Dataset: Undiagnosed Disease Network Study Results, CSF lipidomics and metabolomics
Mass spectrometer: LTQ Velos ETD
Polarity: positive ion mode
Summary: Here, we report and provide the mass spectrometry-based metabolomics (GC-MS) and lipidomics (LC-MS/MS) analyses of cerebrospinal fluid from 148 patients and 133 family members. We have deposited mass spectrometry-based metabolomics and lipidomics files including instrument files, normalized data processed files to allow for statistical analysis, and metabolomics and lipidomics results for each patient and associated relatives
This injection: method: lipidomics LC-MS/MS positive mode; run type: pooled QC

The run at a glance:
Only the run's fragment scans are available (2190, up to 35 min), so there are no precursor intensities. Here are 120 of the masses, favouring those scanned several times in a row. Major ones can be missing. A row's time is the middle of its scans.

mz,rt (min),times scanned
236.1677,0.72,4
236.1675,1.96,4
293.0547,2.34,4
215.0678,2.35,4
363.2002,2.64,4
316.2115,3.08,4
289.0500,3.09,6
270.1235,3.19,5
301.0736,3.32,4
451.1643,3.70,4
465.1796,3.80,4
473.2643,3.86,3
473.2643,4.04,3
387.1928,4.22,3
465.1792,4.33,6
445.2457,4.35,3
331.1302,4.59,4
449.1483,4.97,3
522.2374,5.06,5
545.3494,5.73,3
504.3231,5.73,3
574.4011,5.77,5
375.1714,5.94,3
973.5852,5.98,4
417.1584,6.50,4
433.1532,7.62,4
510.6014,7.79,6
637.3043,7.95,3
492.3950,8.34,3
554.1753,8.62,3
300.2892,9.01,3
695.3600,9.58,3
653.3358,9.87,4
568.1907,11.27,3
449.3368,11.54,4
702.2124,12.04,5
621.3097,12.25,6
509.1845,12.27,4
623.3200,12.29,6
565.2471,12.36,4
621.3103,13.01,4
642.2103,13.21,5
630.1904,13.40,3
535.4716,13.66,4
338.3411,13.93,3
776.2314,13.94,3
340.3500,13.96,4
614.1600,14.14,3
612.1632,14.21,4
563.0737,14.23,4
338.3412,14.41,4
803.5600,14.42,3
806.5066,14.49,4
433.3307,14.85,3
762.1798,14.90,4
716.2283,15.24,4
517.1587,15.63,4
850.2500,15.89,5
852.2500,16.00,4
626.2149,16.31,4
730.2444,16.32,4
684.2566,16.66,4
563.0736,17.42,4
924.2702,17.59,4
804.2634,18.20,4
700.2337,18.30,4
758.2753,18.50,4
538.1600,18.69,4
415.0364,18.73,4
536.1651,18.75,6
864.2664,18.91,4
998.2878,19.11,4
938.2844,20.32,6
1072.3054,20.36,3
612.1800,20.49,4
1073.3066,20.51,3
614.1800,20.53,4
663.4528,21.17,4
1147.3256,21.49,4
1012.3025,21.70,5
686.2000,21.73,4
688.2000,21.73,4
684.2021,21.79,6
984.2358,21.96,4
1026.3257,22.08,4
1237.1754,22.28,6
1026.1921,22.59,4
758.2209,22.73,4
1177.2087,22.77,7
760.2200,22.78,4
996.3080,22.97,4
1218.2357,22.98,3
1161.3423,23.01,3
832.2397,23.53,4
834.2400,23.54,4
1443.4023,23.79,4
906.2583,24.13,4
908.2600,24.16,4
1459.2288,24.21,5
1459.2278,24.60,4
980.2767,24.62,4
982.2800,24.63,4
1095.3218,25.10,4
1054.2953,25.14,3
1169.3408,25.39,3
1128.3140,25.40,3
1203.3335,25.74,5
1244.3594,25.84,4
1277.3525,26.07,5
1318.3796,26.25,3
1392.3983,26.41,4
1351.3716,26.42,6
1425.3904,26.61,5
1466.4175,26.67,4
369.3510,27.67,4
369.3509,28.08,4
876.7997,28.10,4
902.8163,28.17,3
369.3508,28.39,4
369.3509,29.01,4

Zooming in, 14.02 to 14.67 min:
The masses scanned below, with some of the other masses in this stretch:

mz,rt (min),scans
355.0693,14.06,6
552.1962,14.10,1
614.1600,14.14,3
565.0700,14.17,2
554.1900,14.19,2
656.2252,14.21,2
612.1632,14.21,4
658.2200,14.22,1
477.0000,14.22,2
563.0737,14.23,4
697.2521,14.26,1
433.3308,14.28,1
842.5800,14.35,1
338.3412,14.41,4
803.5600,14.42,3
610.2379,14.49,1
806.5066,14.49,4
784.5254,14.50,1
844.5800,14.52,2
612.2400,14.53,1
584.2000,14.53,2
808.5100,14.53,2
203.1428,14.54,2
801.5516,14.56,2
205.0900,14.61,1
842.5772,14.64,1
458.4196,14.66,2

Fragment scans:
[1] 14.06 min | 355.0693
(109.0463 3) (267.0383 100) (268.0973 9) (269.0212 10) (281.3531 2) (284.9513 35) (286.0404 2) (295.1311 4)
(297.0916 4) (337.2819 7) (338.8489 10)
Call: Reads as siloxane background ion. A better scan would help confirm this.

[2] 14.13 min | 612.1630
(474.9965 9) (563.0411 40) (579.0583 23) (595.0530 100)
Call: Reads as siloxane background ion. A better scan would help confirm this.

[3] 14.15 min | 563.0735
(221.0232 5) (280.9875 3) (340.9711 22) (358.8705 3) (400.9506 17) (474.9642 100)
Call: Reads as inorganic or metal-containing ion.

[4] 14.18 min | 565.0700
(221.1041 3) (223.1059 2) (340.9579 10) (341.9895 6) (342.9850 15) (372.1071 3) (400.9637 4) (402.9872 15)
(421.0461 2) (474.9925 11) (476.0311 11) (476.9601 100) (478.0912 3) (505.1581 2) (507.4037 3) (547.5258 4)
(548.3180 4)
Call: Reads as siloxane background ion. A better scan would help confirm this.

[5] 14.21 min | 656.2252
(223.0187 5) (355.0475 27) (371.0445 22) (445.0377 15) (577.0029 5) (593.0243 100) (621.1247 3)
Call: Reads as siloxane background ion. A better scan would help confirm this.

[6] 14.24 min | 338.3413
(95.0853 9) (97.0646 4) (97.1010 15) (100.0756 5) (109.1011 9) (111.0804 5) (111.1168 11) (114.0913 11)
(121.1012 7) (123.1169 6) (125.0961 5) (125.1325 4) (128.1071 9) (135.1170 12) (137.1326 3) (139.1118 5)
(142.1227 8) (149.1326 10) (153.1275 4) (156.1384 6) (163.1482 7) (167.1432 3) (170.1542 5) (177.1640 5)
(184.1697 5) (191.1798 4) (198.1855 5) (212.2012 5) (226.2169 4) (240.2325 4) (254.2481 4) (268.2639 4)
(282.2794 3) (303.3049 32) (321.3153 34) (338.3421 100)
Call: Lipid FA 22:1 amide (C22H43NO, [M+H]+), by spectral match. Double-bond position and branching are not determined.
Peaks: m/z 97.1010 C7H13+ | m/z 109.1011 C8H13+ | m/z 111.1168 C8H15+ | m/z 114.0913 C6H12NO+ | m/z 121.1012 C9H13+ | m/z 123.1169 C9H15+ | m/z 125.1325 C9H17+ | m/z 128.1071 C7H14NO+ | m/z 135.1170 C10H15+ | m/z 137.1326 C10H17+ | m/z 139.1118 C9H15O+ | m/z 142.1227 C8H16NO+ | m/z 149.1326 C11H17+ | m/z 153.1275 C10H17O+ | m/z 156.1384 C9H18NO+ | m/z 163.1482 C12H19+ | m/z 167.1432 C11H19O+ | m/z 170.1542 C10H20NO+ | m/z 177.1640 C13H21+ | m/z 184.1697 C11H22NO+ | m/z 198.1855 C12H24NO+ | m/z 212.2012 C13H26NO+ | m/z 226.2169 C14H28NO+ | m/z 240.2325 C15H30NO+ (C7H14 lost) | m/z 254.2481 C16H32NO+ (C6H12 lost) | m/z 268.2639 C17H34NO+ (C5H10 lost) | m/z 282.2794 C18H36NO+ (C4H8 lost) | m/z 303.3049 C22H39+ (H2O + NH3 lost) | m/z 321.3153 C22H41O+ (NH3 lost) | m/z 338.3421 precursor

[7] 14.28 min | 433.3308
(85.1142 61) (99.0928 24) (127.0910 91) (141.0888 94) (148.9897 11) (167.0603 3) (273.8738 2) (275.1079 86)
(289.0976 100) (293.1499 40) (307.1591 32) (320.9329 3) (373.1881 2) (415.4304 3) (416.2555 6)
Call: Best ion formula, uncertain: C27H45O4+. A better scan would help confirm this. Much of the strong signal is not assigned to this ion.

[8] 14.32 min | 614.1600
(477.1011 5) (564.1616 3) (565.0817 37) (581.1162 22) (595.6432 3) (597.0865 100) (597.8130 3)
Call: Reads as siloxane background ion. A better scan would help confirm this.

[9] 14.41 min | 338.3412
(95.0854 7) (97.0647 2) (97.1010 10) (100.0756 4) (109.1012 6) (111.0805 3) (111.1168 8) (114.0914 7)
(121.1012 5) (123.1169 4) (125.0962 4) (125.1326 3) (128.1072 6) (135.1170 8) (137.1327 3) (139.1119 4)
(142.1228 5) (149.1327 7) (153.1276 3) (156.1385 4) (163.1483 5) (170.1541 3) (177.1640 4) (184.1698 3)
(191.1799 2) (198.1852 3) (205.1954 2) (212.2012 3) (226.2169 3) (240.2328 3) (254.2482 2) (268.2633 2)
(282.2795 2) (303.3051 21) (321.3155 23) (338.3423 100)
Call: C22H43NO, seen as [M+H]+: FA 22:1 amide. Double-bond position and branching are not determined. Compound class: fatty acid amide.
Peaks: m/z 97.1010 C7H13+ | m/z 109.1012 C8H13+ | m/z 111.1168 C8H15+ | m/z 114.0914 C6H12NO+ | m/z 121.1012 C9H13+ | m/z 123.1169 C9H15+ | m/z 125.1326 C9H17+ | m/z 128.1072 C7H14NO+ | m/z 135.1170 C10H15+ | m/z 137.1327 C10H17+ | m/z 139.1119 C9H15O+ | m/z 142.1228 C8H16NO+ | m/z 149.1327 C11H17+ | m/z 153.1276 C10H17O+ | m/z 156.1385 C9H18NO+ | m/z 163.1483 C12H19+ | m/z 170.1541 C10H20NO+ | m/z 177.1640 C13H21+ | m/z 184.1698 C11H22NO+ | m/z 198.1852 C12H24NO+ | m/z 212.2012 C13H26NO+ | m/z 226.2169 C14H28NO+ | m/z 240.2328 C15H30NO+ (C7H14 lost) | m/z 254.2482 C16H32NO+ (C6H12 lost) | m/z 268.2633 C17H34NO+ (C5H10 lost) | m/z 282.2795 C18H36NO+ (C4H8 lost) | m/z 303.3051 C22H39+ (H2O + NH3 lost) | m/z 321.3155 C22H41O+ (NH3 lost) | m/z 338.3423 precursor

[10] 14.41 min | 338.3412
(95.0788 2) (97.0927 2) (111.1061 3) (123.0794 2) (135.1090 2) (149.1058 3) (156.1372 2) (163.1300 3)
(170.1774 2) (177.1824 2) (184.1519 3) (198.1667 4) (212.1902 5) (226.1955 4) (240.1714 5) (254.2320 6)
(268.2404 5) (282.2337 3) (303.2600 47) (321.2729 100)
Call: The ion is C22H44NO+. A better scan would help confirm this. Much of the strong signal is not assigned to this ion.

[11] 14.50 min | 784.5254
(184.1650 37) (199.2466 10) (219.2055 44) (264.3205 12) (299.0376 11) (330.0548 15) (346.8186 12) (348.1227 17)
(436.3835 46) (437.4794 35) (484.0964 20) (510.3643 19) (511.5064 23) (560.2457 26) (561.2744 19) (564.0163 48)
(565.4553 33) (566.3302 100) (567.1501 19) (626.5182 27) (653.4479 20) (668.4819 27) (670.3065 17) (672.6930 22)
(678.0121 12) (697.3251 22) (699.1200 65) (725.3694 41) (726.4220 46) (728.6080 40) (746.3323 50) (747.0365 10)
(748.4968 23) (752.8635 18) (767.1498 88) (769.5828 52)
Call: Best ion formula, uncertain: C48H70N3O6+. This ion alone may not settle the call.

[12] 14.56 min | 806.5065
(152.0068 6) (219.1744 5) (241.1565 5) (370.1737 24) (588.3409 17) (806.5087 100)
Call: [M+Na]+ of C48H69N3O6; a weak lead is CC(C)Cc1cc(Cn2c(=O)n(Cc3cc(CC(C)C)c(O)c(C(C)(C)C)c3)c(=O)n(Cc3cc(CC(C)C)c(O)c(C(C)(C)C)c3)c2=O)cc(C(C)(C)C)c1O or something close to it. Likely class: Benzene and substituted derivatives.
Peaks: m/z 152.0068 C3H3N3NaO3+ | m/z 219.1744 C15H23O+ | m/z 241.1565 C15H22NaO+ | m/z 370.1737 C18H25N3NaO4+ | m/z 588.3409 C33H47N3NaO5+ | m/z 806.5087 precursor

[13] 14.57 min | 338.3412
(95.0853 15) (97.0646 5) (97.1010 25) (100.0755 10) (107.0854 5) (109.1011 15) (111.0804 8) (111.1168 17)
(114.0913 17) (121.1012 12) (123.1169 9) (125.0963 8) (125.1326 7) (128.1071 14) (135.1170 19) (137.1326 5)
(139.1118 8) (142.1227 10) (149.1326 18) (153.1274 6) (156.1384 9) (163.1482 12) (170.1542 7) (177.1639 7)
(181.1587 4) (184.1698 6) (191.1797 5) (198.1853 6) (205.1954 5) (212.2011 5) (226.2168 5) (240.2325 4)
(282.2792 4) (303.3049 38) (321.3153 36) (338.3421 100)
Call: Likely formula C22H43NO ([M+H]+, ion C22H44NO+). Likely class: Fatty Acyls.
Peaks: m/z 95.0853 C7H11+ | m/z 97.0646 C6H9O+ | m/z 97.1010 C7H13+ | m/z 100.0755 C5H10NO+ | m/z 107.0854 C8H11+ | m/z 109.1011 C8H13+ | m/z 111.0804 C7H11O+ | m/z 111.1168 C8H15+ | m/z 114.0913 C6H12NO+ | m/z 121.1012 C9H13+ | m/z 123.1169 C9H15+ | m/z 125.0963 C8H13O+ | m/z 125.1326 C9H17+ | m/z 128.1071 C7H14NO+ | m/z 135.1170 C10H15+ | m/z 137.1326 C10H17+ | m/z 139.1118 C9H15O+ | m/z 142.1227 C8H16NO+ | m/z 149.1326 C11H17+ | m/z 153.1274 C10H17O+ | m/z 156.1384 C9H18NO+ | m/z 163.1482 C12H19+ | m/z 170.1542 C10H20NO+ | m/z 177.1639 C13H21+ | m/z 181.1587 C12H21O+ | m/z 184.1698 C11H22NO+ | m/z 198.1853 C12H24NO+ | m/z 212.2011 C13H26NO+ | m/z 226.2168 C14H28NO+ | m/z 240.2325 C15H30NO+ (C7H14 lost) | m/z 282.2792 C18H36NO+ (C4H8 lost) | m/z 303.3049 C22H39+ (H2O + NH3 lost) | m/z 321.3153 C22H41O+ (NH3 lost) | m/z 338.3421 precursor

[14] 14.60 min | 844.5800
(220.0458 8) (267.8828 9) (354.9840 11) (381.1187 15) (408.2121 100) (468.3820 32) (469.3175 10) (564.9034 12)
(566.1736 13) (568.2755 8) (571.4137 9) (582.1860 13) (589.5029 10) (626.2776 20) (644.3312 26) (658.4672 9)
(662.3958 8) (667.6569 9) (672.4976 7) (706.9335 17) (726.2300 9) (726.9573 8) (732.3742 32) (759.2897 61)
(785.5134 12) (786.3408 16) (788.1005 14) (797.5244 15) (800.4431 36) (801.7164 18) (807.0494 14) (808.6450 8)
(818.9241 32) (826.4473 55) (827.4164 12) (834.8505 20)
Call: Best ion formula, uncertain: C49H83NO8P+. A better scan would help confirm this.

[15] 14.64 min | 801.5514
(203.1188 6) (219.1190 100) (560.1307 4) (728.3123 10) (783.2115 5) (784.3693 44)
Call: Comes out with scan 12, and the two masses fit one molecule, C48H69N3O6, as [M+Na]+ there and [M+NH4]+ here. That would make the ion C48H73N4O6+.

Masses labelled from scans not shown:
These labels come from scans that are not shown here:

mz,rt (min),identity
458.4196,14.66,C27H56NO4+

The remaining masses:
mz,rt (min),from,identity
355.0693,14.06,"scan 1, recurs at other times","probably a siloxane background ion (perhaps background, or a peak's tail)"
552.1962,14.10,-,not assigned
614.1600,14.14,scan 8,probably a siloxane background ion
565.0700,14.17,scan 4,probably a siloxane background ion
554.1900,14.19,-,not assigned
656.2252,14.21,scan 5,probably a siloxane background ion
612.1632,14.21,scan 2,probably a siloxane background ion
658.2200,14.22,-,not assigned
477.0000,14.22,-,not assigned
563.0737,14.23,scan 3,probably an inorganic or metal-containing ion
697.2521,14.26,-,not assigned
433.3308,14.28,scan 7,tentatively C27H45O4+ (the spectrum may be mixed)
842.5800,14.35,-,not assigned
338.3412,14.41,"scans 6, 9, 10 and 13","putatively FA 22:1 amide, C22H43NO [M+H]+, usually a lab contaminant"
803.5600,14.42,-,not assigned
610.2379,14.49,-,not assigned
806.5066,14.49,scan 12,"tentatively CC(C)Cc1cc(Cn2c(=O)n(Cc3cc(CC(C)C)c(O)c(C(C)(C)C)c3)c(=O)n(Cc3cc(CC(C)C)c(O)c(C(C)(C)C)c3)c2=O)cc(C(C)(C)C)c1O or an isomer, C48H69N3O6 [M+Na]+, usually a lab contaminant"
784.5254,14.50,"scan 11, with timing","probably [M+H]+ of the molecule that gives 806.5066 (C48H69N3O6), usually a lab contaminant"
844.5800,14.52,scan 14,tentatively C49H83NO8P+
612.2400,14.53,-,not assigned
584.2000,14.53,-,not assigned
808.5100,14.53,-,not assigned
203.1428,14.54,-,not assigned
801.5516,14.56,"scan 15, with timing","probably [M+NH4]+ of the molecule that gives 806.5066 (C48H69N3O6), usually a lab contaminant"
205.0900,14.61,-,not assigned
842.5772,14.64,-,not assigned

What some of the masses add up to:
- At 14.49 min, 3 masses probably come from one molecule, tentatively CC(C)Cc1cc(Cn2c(=O)n(Cc3cc(CC(C)C)c(O)c(C(C)(C)C)c3)c(=O)n(Cc3cc(CC(C)C)c(O)c(C(C)(C)C)c3)c2=O)cc(C(C)(C)C)c1O or an isomer (C48H69N3O6), usually a lab contaminant: 806.5066 [M+Na]+, 784.5254 [M+H]+ and 801.5516 [M+NH4]+.